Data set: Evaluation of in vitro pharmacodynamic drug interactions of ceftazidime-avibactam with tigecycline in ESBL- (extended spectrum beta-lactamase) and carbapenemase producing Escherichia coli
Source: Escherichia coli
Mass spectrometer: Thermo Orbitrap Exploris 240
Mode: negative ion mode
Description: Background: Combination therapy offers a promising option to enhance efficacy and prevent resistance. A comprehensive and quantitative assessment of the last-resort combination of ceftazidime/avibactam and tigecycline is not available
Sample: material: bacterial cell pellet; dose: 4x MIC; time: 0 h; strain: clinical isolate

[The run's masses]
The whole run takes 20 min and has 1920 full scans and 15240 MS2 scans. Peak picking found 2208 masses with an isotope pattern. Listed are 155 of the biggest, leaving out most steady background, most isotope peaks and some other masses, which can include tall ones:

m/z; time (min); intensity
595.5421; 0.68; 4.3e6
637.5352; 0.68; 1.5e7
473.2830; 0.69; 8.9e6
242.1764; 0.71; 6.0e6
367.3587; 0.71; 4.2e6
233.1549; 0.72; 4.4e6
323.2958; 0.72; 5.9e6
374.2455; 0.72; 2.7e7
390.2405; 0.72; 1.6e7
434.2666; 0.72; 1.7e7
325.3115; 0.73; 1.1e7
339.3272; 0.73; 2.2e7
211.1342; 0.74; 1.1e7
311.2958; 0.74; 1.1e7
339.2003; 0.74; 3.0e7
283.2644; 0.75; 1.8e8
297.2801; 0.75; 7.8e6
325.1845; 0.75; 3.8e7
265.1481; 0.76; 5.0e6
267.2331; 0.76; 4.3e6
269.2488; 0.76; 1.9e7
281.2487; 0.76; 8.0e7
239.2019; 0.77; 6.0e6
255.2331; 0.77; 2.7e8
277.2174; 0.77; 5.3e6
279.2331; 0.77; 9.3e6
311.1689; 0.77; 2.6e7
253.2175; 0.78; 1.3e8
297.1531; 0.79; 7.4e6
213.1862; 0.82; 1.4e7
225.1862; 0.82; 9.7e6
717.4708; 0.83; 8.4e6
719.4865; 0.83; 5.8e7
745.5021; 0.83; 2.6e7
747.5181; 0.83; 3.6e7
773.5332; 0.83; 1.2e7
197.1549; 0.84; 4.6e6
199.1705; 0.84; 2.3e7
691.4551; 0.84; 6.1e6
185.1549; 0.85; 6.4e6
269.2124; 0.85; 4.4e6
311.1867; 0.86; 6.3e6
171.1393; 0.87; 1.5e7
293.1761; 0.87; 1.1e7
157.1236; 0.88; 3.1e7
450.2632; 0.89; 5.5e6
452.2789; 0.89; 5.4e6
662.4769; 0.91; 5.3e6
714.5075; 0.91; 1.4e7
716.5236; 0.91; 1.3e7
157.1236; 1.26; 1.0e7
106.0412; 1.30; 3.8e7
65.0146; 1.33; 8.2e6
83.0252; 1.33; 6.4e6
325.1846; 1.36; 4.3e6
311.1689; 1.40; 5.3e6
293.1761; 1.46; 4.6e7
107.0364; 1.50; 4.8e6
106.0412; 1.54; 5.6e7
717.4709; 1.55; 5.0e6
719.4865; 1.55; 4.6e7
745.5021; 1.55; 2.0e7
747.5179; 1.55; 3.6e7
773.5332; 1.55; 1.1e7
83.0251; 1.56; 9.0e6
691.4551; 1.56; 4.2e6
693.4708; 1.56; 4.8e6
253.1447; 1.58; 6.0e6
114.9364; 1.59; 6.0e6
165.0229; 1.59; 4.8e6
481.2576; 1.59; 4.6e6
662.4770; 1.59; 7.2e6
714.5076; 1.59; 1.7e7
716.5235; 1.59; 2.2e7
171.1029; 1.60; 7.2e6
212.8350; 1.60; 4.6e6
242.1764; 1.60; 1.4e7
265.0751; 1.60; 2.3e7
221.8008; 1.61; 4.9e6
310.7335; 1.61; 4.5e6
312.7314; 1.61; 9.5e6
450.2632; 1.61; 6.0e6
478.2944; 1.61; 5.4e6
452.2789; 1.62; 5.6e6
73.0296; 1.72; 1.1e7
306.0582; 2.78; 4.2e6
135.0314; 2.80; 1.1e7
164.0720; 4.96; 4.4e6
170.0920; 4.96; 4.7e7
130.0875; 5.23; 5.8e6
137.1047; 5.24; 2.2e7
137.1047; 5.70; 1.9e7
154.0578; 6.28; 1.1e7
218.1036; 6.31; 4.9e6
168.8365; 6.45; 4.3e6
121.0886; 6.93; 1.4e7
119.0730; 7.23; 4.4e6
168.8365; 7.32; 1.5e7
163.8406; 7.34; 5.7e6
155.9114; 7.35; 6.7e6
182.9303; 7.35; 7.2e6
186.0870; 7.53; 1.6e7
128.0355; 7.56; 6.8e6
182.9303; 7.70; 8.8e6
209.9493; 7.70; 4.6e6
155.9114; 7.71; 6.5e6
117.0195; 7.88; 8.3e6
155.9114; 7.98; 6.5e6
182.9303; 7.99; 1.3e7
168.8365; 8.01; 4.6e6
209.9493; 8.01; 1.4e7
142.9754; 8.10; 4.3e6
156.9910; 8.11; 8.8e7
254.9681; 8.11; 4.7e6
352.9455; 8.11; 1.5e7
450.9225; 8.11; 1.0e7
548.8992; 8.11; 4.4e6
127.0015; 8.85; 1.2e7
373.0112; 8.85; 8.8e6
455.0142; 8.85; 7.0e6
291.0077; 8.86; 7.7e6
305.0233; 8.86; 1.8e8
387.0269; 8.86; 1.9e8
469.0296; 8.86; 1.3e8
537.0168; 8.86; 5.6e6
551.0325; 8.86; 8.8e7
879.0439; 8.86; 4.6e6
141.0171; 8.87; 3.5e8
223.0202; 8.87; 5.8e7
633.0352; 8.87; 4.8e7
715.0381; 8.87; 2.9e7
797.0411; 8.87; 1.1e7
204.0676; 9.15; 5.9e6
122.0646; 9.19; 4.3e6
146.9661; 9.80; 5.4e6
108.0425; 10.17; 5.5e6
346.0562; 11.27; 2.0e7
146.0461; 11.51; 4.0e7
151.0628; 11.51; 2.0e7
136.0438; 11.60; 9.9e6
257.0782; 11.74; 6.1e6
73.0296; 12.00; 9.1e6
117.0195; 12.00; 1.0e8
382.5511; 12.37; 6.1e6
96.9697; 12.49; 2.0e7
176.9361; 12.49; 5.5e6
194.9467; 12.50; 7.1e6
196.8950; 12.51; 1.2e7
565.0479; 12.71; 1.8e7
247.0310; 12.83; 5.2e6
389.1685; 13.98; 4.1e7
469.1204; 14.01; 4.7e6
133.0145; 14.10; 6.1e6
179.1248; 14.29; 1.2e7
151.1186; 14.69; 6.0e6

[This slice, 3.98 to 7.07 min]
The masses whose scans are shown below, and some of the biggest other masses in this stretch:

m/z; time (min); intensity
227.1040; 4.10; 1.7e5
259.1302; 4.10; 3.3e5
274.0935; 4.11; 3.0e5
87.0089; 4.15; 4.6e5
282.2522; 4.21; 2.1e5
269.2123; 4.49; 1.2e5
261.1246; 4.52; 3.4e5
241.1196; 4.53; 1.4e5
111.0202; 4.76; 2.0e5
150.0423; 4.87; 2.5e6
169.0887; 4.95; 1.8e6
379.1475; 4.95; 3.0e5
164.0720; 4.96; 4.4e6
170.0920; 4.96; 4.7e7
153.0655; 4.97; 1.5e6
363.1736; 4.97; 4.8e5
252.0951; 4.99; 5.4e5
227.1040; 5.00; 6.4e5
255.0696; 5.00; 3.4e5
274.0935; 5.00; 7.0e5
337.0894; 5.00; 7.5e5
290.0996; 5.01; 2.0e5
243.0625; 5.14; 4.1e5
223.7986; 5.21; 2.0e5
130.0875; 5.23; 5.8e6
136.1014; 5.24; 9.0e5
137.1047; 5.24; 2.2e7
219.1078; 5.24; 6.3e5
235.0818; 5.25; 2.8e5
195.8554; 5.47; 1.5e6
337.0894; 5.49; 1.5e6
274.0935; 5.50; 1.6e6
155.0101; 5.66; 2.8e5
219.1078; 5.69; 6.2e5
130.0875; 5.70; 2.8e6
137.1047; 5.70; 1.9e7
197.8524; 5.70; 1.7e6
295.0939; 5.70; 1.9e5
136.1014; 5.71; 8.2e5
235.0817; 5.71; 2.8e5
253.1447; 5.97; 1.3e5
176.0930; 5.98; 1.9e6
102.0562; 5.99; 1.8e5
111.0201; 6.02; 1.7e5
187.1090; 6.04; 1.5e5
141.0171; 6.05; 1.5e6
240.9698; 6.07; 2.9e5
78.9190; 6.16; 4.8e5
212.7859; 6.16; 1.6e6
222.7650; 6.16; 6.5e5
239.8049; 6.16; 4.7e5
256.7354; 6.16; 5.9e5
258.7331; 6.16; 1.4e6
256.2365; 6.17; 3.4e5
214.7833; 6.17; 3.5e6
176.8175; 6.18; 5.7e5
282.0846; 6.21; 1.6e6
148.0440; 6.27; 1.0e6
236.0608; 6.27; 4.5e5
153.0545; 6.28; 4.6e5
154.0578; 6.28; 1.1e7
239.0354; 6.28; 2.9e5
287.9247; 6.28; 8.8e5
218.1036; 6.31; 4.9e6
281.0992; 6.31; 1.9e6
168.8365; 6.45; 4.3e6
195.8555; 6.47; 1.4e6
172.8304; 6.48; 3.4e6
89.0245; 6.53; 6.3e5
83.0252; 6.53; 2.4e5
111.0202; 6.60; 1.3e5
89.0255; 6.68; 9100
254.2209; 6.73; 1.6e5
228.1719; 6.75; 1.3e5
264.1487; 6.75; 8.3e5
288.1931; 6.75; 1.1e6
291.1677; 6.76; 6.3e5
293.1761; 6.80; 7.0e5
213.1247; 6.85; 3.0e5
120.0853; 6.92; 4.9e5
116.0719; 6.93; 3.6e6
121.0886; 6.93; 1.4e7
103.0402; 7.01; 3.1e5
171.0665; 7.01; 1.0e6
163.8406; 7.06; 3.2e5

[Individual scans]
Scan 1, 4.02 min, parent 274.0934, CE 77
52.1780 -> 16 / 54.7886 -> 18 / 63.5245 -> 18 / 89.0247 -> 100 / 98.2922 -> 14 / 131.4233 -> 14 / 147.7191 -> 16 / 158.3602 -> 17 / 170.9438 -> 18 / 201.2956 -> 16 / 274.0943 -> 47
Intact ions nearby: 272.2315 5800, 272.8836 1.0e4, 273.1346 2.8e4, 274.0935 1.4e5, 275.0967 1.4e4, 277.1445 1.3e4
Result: Ion formula probably C11H16NO7-. A better scan would help confirm this. Much of the strong signal is not assigned to this ion.

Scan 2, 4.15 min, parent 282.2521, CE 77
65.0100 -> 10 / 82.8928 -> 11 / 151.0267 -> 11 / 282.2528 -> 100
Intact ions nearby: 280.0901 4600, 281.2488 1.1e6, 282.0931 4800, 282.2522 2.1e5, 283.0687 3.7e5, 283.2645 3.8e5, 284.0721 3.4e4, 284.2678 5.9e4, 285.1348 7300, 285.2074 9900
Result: Ion formula probably C18H33O2-. What was isolated is the M+1 isotope of that ion.

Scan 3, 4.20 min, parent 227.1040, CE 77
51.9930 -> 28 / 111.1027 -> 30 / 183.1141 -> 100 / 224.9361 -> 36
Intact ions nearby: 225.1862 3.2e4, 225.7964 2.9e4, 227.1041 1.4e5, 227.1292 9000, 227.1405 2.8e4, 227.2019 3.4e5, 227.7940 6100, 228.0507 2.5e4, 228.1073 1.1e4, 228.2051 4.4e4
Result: Likely formula C10H16N2O4 ([M-H]-, ion C10H15N2O4-). The spectrum may be mixed.
Structure candidates for C10H16N2O4 [M-H]-, most likely first:
- Pyroglutamylvaline, CC(C)C(NC(=O)C1CCC(=O)N1)C(=O)O 0.14
- 3-(3,6-dioxo-5-propan-2-ylpiperazin-2-yl)propanoic acid, CC(C)C1NC(=O)C(CCC(=O)O)NC1=O 0.04
- not listed 0.82
Annotated peaks:
- 183.1141 = C9H15N2O2- loss of CO2

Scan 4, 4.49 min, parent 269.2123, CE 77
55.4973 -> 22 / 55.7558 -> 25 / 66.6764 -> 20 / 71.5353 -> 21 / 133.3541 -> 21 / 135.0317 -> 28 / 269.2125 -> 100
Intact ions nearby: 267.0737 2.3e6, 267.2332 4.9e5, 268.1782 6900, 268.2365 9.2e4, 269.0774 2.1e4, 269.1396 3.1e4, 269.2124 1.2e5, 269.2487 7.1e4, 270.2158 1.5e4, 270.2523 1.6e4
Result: Ion formula probably C16H29O3-. A better scan would help confirm this. The spectrum may be mixed.

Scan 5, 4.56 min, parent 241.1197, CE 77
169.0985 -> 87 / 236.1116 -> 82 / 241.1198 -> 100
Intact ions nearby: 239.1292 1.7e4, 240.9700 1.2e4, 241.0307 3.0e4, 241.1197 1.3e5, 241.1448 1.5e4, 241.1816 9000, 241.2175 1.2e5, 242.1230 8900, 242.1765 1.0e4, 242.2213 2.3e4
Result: Likely formula C11H18N2O4 ([M-H]-, ion C11H17N2O4-). A better scan would help confirm this. The spectrum may be mixed.
Structure candidates for C11H18N2O4 [M-H]-, most likely first:
- CC(C)CC1NC(=O)C(CCC(=O)O)NC1=O 0.35
- 3-(5-butan-2-yl-3,6-dioxopiperazin-2-yl)propanoic acid, CCC(C)C1NC(=O)C(CCC(=O)O)NC1=O 0.11
- not listed 0.54
Annotated peaks:
- 169.0985 = C8H13N2O2- loss of C3H4O2
- 241.1198 = C11H17N2O4- (precursor)

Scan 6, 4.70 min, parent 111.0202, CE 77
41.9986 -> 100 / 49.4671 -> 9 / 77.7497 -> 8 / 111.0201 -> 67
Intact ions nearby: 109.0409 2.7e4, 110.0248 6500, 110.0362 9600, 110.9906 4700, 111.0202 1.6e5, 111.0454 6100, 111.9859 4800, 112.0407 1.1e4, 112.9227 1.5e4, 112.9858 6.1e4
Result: The ion is C4H3N2O2-. A better scan would help confirm this.
Annotated peaks:
- 41.9986 = CNO- loss of C3H3NO
- 111.0201 = C4H3N2O2- (precursor)

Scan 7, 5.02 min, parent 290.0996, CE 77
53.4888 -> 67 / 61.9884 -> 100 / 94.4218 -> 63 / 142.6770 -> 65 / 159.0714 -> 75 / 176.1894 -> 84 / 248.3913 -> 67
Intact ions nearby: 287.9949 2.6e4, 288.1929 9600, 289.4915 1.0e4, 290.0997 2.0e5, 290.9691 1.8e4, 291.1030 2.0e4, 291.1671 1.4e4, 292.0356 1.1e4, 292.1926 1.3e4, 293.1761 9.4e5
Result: Ion formula probably C10H16N3O7-. Much of the strong signal is not assigned to this ion.

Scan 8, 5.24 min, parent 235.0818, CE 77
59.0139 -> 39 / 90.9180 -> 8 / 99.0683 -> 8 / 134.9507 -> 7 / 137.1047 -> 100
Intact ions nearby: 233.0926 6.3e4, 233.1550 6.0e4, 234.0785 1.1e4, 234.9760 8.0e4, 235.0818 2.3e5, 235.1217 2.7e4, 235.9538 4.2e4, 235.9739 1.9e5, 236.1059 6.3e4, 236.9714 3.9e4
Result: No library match. No formula scored well. Mass differences fit H3PO4 to 137.1047.

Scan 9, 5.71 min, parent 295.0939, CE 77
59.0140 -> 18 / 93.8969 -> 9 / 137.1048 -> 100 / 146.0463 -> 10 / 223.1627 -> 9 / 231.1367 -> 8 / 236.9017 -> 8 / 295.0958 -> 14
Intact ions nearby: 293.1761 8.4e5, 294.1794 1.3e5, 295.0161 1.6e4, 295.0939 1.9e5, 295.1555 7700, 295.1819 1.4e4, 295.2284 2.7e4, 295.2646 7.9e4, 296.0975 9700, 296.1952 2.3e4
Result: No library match. No formula scored well.

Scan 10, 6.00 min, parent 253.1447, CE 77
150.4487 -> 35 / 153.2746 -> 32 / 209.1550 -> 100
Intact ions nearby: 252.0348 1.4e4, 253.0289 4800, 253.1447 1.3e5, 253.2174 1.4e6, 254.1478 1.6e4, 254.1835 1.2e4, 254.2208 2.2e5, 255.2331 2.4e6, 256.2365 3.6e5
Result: Likely formula C14H22O4 ([M-H]-, ion C14H21O4-). A better scan would help confirm this. The spectrum may be mixed.
Structure candidates for C14H22O4 [M-H]-, most likely first:
- C=C1C(=O)OC(CCCCCCCC)C1C(=O)O 0.32
- 4-methyl-2-octyl-5-oxo-2H-furan-3-carboxylic acid, CCCCCCCCC1OC(=O)C(C)=C1C(=O)O 0.04
- not listed 0.64
Annotated peaks:
- 209.1550 = C13H21O2- loss of CO2

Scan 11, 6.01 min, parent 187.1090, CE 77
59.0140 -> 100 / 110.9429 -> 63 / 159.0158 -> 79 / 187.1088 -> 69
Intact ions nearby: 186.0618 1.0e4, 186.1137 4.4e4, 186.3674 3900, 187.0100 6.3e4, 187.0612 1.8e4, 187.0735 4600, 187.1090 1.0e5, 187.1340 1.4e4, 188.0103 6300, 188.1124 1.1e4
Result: Likely formula C8H16N2O3 ([M-H]-, ion C8H15N2O3-). The spectrum may be mixed.

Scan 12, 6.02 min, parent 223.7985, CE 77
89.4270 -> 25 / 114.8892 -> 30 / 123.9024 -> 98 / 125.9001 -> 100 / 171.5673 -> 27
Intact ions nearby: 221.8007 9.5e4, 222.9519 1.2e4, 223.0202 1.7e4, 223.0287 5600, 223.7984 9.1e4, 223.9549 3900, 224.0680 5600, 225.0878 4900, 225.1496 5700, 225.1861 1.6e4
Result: Likely inorganic or metal-containing ion. A better scan would help confirm this.

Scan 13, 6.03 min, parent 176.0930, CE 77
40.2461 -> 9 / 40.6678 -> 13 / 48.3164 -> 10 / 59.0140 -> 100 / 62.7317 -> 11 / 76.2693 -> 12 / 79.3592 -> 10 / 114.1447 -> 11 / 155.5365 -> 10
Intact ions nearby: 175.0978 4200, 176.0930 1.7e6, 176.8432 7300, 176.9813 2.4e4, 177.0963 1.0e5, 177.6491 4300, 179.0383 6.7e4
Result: The ion is C7H14NO4-. A better scan would help confirm this.
Annotated peaks:
- 59.0140 = C2H3O2- loss of C5H11NO2

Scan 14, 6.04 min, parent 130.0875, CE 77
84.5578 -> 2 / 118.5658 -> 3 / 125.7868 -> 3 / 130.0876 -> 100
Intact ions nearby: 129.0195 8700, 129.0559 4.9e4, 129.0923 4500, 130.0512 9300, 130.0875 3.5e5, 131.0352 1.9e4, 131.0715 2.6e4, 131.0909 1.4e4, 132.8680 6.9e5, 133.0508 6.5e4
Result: The ion is C6H12NO2-. A better scan would help confirm this.

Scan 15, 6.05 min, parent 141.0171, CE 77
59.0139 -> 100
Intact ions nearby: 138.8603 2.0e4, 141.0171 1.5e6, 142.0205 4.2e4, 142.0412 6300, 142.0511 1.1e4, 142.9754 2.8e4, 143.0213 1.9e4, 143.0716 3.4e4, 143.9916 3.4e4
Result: The ion is C4H6NaO4-. This ion alone may not settle the call.
Annotated peaks:
- 59.0139 = C2H3O2- loss of C2H3NaO2

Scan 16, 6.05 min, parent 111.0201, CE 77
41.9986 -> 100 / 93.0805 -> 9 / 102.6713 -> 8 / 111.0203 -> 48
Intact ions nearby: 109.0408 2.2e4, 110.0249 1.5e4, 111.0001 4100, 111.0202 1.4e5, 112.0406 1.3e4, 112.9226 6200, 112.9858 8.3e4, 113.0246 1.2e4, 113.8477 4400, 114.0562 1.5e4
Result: The ion is C4H3N2O2-. A better scan would help confirm this.
Annotated peaks:
- 41.9986 = CNO- loss of C3H3NO
- 111.0203 = C4H3N2O2- (precursor)

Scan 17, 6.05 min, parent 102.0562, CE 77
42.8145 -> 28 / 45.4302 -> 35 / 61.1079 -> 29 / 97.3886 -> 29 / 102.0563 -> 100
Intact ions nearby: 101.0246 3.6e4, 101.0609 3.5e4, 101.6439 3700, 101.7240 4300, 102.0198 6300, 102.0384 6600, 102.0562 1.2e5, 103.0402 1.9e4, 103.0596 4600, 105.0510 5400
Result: The ion is C4H8NO2-. A better scan would help confirm this. Much of the strong signal is not assigned to this ion.

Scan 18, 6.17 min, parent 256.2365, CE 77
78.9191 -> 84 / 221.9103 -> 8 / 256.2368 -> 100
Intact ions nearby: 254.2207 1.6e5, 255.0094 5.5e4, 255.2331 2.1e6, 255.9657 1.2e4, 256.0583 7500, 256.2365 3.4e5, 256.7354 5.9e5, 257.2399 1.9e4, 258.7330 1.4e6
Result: Ion formula probably C16H31O2-. What was isolated is the M+1 isotope of that ion. The spectrum may be mixed.

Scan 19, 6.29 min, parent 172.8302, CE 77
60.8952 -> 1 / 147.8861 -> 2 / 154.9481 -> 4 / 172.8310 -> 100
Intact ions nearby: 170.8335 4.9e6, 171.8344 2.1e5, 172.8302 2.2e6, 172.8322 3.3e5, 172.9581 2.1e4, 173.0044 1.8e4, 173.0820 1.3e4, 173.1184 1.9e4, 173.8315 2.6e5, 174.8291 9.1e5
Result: Likely inorganic or metal-containing ion. A better scan would help confirm this.

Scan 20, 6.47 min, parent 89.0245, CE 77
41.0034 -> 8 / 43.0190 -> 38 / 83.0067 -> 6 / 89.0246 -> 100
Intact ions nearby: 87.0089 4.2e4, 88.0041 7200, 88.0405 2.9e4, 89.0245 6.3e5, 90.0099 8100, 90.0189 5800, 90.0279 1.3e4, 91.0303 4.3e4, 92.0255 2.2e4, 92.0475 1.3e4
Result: The ion is C3H5O3-.
Annotated peaks:
- 41.0034 = C2HO- loss of CH4O2
- 43.0190 = C2H3O- loss of CH2O2
- 89.0246 = C3H5O3- (precursor)

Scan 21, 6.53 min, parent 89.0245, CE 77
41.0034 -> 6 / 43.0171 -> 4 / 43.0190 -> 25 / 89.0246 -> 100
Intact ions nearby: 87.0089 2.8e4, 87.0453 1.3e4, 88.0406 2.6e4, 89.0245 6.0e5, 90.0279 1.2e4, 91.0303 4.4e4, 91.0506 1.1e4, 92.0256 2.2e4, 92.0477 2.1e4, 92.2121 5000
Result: The ion is C3H5O3-.
Annotated peaks:
- 41.0034 = C2HO- loss of CH4O2
- 43.0190 = C2H3O- loss of CH2O2
- 89.0246 = C3H5O3- (precursor)

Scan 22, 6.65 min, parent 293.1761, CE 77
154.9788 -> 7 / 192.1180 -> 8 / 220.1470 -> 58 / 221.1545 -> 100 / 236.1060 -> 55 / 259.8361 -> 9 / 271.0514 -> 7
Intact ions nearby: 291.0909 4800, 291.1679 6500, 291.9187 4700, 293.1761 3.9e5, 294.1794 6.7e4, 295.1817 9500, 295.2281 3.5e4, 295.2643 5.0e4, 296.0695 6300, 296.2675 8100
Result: Level 4: C17H25O4-.
Annotated peaks:
- 220.1470 = C14H20O2-•
- 221.1545 = C14H21O2- loss of C3H4O2
- 236.1060 = C13H16O4-•

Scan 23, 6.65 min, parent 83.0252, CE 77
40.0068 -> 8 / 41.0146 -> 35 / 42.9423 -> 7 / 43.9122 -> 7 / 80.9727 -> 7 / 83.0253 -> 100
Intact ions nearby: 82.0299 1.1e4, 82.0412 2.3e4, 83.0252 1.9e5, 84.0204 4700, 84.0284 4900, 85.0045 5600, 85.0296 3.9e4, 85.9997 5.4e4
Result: The ion is C3H3N2O-.
Structure candidates for C3H4N2O [M-H]-, most likely first:
- 1,3-Dihydroimidazol-2-one, O=c1[nH]cc[nH]1 0.28
- 4H-1,3-oxazol-5-imine, N=C1CN=CO1 0.05
- Cyanoacetamide, N#CCC(N)=O 0.05
- not listed 0.62

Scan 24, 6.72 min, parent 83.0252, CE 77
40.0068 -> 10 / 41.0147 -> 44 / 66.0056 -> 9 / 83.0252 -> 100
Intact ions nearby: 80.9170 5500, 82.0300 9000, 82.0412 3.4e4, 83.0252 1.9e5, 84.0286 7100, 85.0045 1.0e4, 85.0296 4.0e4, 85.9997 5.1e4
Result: The ion is C3H3N2O-.
Structure candidates for C3H4N2O [M-H]-, most likely first:
- 1,3-Dihydroimidazol-2-one, O=c1[nH]cc[nH]1 0.28
- Cyanoacetamide, N#CCC(N)=O 0.05
- 4H-1,3-oxazol-5-imine, N=C1CN=CO1 0.05
- not listed 0.62

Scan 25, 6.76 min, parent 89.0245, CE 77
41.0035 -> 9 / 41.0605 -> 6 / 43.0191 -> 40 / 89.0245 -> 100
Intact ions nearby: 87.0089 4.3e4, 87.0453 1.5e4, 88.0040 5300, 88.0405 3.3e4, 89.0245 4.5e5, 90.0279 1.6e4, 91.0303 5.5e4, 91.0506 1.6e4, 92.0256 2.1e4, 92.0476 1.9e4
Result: The ion is C3H5O3-.
Annotated peaks:
- 41.0035 = C2HO- loss of CH4O2
- 43.0191 = C2H3O- loss of CH2O2
- 89.0245 = C3H5O3- (precursor)

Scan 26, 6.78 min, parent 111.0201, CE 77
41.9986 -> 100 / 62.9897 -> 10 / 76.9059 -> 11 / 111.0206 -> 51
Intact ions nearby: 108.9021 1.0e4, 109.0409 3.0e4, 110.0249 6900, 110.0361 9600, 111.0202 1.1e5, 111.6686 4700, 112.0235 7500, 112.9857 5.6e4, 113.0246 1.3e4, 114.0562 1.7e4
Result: The ion is C4H3N2O2-.
Annotated peaks:
- 41.9986 = CNO- loss of C3H3NO
- 111.0206 = C4H3N2O2- (precursor)

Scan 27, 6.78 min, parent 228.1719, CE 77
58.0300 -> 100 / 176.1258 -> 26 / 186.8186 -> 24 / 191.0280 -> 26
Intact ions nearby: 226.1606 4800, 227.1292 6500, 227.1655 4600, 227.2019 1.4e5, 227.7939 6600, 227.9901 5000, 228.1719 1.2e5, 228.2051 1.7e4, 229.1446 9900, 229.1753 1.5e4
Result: Likely formula C11H23N3O2 ([M-H]-, ion C11H22N3O2-).
Annotated peaks:
- 58.0300 = C2H4NO- loss of C9H18N2O

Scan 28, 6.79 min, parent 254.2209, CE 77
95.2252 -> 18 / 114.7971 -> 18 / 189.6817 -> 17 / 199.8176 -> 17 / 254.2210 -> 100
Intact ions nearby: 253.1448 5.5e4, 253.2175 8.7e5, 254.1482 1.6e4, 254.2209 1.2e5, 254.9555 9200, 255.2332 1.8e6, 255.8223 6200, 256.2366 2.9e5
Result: Ion formula probably C16H29O2-. What was isolated is the M+1 isotope of that ion.

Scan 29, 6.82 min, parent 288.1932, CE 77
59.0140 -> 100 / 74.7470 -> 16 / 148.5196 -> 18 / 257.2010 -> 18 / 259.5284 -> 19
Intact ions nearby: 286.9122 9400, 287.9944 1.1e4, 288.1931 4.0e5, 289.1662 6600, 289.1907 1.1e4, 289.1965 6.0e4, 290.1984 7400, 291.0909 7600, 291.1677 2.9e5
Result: Ion formula probably C13H26N3O4-. A better scan would help confirm this.
Annotated peaks:
- 59.0140 = C2H3O2-

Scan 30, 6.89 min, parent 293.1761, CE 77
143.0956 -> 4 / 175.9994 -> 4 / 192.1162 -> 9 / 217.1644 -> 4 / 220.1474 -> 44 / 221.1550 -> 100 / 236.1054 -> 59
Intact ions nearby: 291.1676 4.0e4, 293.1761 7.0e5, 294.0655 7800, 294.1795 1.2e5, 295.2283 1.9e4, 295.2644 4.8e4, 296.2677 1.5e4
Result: Level 4: C17H25O4-.
Annotated peaks:
- 220.1474 = C14H20O2-•
- 221.1550 = C14H21O2- loss of C3H4O2
- 236.1054 = C13H16O4-•

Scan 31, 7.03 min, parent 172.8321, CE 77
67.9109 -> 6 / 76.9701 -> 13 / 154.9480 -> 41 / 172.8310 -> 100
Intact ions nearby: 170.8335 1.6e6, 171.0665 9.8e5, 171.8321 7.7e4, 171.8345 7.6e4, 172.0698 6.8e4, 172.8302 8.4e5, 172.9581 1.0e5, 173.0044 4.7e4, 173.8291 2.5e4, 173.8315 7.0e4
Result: Likely inorganic or metal-containing ion. A better scan would help confirm this.

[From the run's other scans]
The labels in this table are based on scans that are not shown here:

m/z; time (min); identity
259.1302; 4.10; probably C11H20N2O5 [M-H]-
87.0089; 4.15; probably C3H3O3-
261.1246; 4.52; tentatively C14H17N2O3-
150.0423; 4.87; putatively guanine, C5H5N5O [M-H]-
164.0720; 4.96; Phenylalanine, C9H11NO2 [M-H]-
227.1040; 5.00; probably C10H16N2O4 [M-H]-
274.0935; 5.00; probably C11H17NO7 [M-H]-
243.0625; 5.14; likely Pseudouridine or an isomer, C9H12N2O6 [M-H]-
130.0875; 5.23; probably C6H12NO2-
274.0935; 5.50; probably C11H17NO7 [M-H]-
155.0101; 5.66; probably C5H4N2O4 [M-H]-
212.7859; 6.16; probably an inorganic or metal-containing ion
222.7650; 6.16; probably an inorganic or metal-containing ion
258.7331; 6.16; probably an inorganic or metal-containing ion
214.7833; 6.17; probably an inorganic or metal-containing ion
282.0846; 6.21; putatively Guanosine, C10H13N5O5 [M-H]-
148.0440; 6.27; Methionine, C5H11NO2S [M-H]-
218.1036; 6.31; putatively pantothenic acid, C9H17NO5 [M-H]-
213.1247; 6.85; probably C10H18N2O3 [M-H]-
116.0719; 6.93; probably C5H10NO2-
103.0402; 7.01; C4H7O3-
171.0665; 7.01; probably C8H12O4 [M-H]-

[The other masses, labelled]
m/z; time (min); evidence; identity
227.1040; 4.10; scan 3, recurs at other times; probably C10H16N2O4 [M-H]- (the spectrum may be mixed) (perhaps background, or a peak's tail)
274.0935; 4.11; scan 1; tentatively C11H16NO7- (the spectrum may be mixed)
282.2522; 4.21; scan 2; perhaps an isotope peak of C18H33O2-
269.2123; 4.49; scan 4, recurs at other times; tentatively C16H29O3- (the spectrum may be mixed) (perhaps background, or a peak's tail)
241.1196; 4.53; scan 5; probably C11H18N2O4 [M-H]- (the spectrum may be mixed)
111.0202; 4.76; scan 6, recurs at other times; probably C4H3N2O2- (perhaps background, or a peak's tail)
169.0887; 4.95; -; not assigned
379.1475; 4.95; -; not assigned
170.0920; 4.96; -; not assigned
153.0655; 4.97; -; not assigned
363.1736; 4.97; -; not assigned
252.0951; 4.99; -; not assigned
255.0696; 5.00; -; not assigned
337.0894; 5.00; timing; probably [M+NO3]- of the molecule that gives 274.0935 (C11H17NO7)
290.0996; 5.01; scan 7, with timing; probably [M+NO3]- of the molecule that gives 227.1040 (C10H16N2O4)
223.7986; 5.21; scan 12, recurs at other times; probably an inorganic or metal-containing ion (perhaps background, or a peak's tail)
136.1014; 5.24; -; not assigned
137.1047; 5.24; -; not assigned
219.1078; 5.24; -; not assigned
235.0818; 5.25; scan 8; not assigned
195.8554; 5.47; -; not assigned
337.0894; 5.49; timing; probably [M+NO3]- of the molecule that gives 274.0935 (C11H17NO7)
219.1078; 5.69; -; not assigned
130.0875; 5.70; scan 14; probably C6H12NO2-
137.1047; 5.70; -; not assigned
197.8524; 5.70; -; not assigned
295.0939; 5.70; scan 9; not assigned
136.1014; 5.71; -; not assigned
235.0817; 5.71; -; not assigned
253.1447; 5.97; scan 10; probably C14H22O4 [M-H]- (the spectrum may be mixed)
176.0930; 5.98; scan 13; probably C7H14NO4-
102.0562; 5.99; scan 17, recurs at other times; probably C4H8NO2- (the spectrum may be mixed) (perhaps background, or a peak's tail)
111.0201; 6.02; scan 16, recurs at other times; probably C4H3N2O2- (perhaps background, or a peak's tail)
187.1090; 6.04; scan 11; probably C8H16N2O3 [M-H]- (the spectrum may be mixed)
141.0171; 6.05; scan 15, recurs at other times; probably C4H6NaO4- (perhaps background, or a peak's tail)
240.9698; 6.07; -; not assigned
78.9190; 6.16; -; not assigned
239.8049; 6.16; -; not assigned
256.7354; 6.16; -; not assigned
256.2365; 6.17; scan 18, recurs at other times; perhaps an isotope peak of C16H31O2- (perhaps background, or a peak's tail)
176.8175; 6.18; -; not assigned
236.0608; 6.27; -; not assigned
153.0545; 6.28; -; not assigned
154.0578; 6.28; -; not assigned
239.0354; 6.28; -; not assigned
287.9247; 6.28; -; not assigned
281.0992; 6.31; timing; probably [M+NO3]- of the molecule that gives 218.1036 (putatively pantothenic acid)
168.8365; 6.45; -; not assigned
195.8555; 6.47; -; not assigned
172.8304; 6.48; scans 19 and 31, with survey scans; probably an isotope peak of 170.8335
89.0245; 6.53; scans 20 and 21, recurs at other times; C3H5O3- (perhaps background, or a peak's tail)
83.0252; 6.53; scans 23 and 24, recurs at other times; C3H3N2O- (perhaps background, or a peak's tail)
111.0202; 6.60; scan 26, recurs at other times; C4H3N2O2- (perhaps background, or a peak's tail)
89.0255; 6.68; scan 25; C3H5O3-
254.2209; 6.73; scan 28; perhaps an isotope peak of C16H29O2-
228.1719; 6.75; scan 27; probably C11H23N3O2 [M-H]-
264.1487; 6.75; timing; probably [M+Cl]- of the molecule that gives 228.1719 (C11H23N3O2)
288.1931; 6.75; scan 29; tentatively C13H26N3O4-
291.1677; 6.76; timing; probably [M+NO3]- of the molecule that gives 228.1719 (C11H23N3O2)
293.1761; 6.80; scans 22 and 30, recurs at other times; C17H25O4- (perhaps background, or a peak's tail)
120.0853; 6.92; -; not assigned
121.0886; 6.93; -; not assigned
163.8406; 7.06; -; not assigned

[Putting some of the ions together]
- At 5.00 min, 2 masses probably come from one molecule, C11H17NO7: 274.0935 [M-H]- and 337.0894 [M+NO3]-.
- At 5.00 min, 2 masses probably come from one molecule, C10H16N2O4: 227.1040 [M-H]- and 290.0996 [M+NO3]-.
- At 5.50 min, 2 masses probably come from one molecule, C11H17NO7: 274.0935 [M-H]- and 337.0894 [M+NO3]-.
- At 6.31 min, 2 masses probably come from one molecule, putatively pantothenic acid (C9H17NO5): 218.1036 [M-H]- and 281.0992 [M+NO3]-.
- At 6.75 min, 3 masses probably come from one molecule, C11H23N3O2: 228.1719 [M-H]-, 264.1487 [M+Cl]- and 291.1677 [M+NO3]-.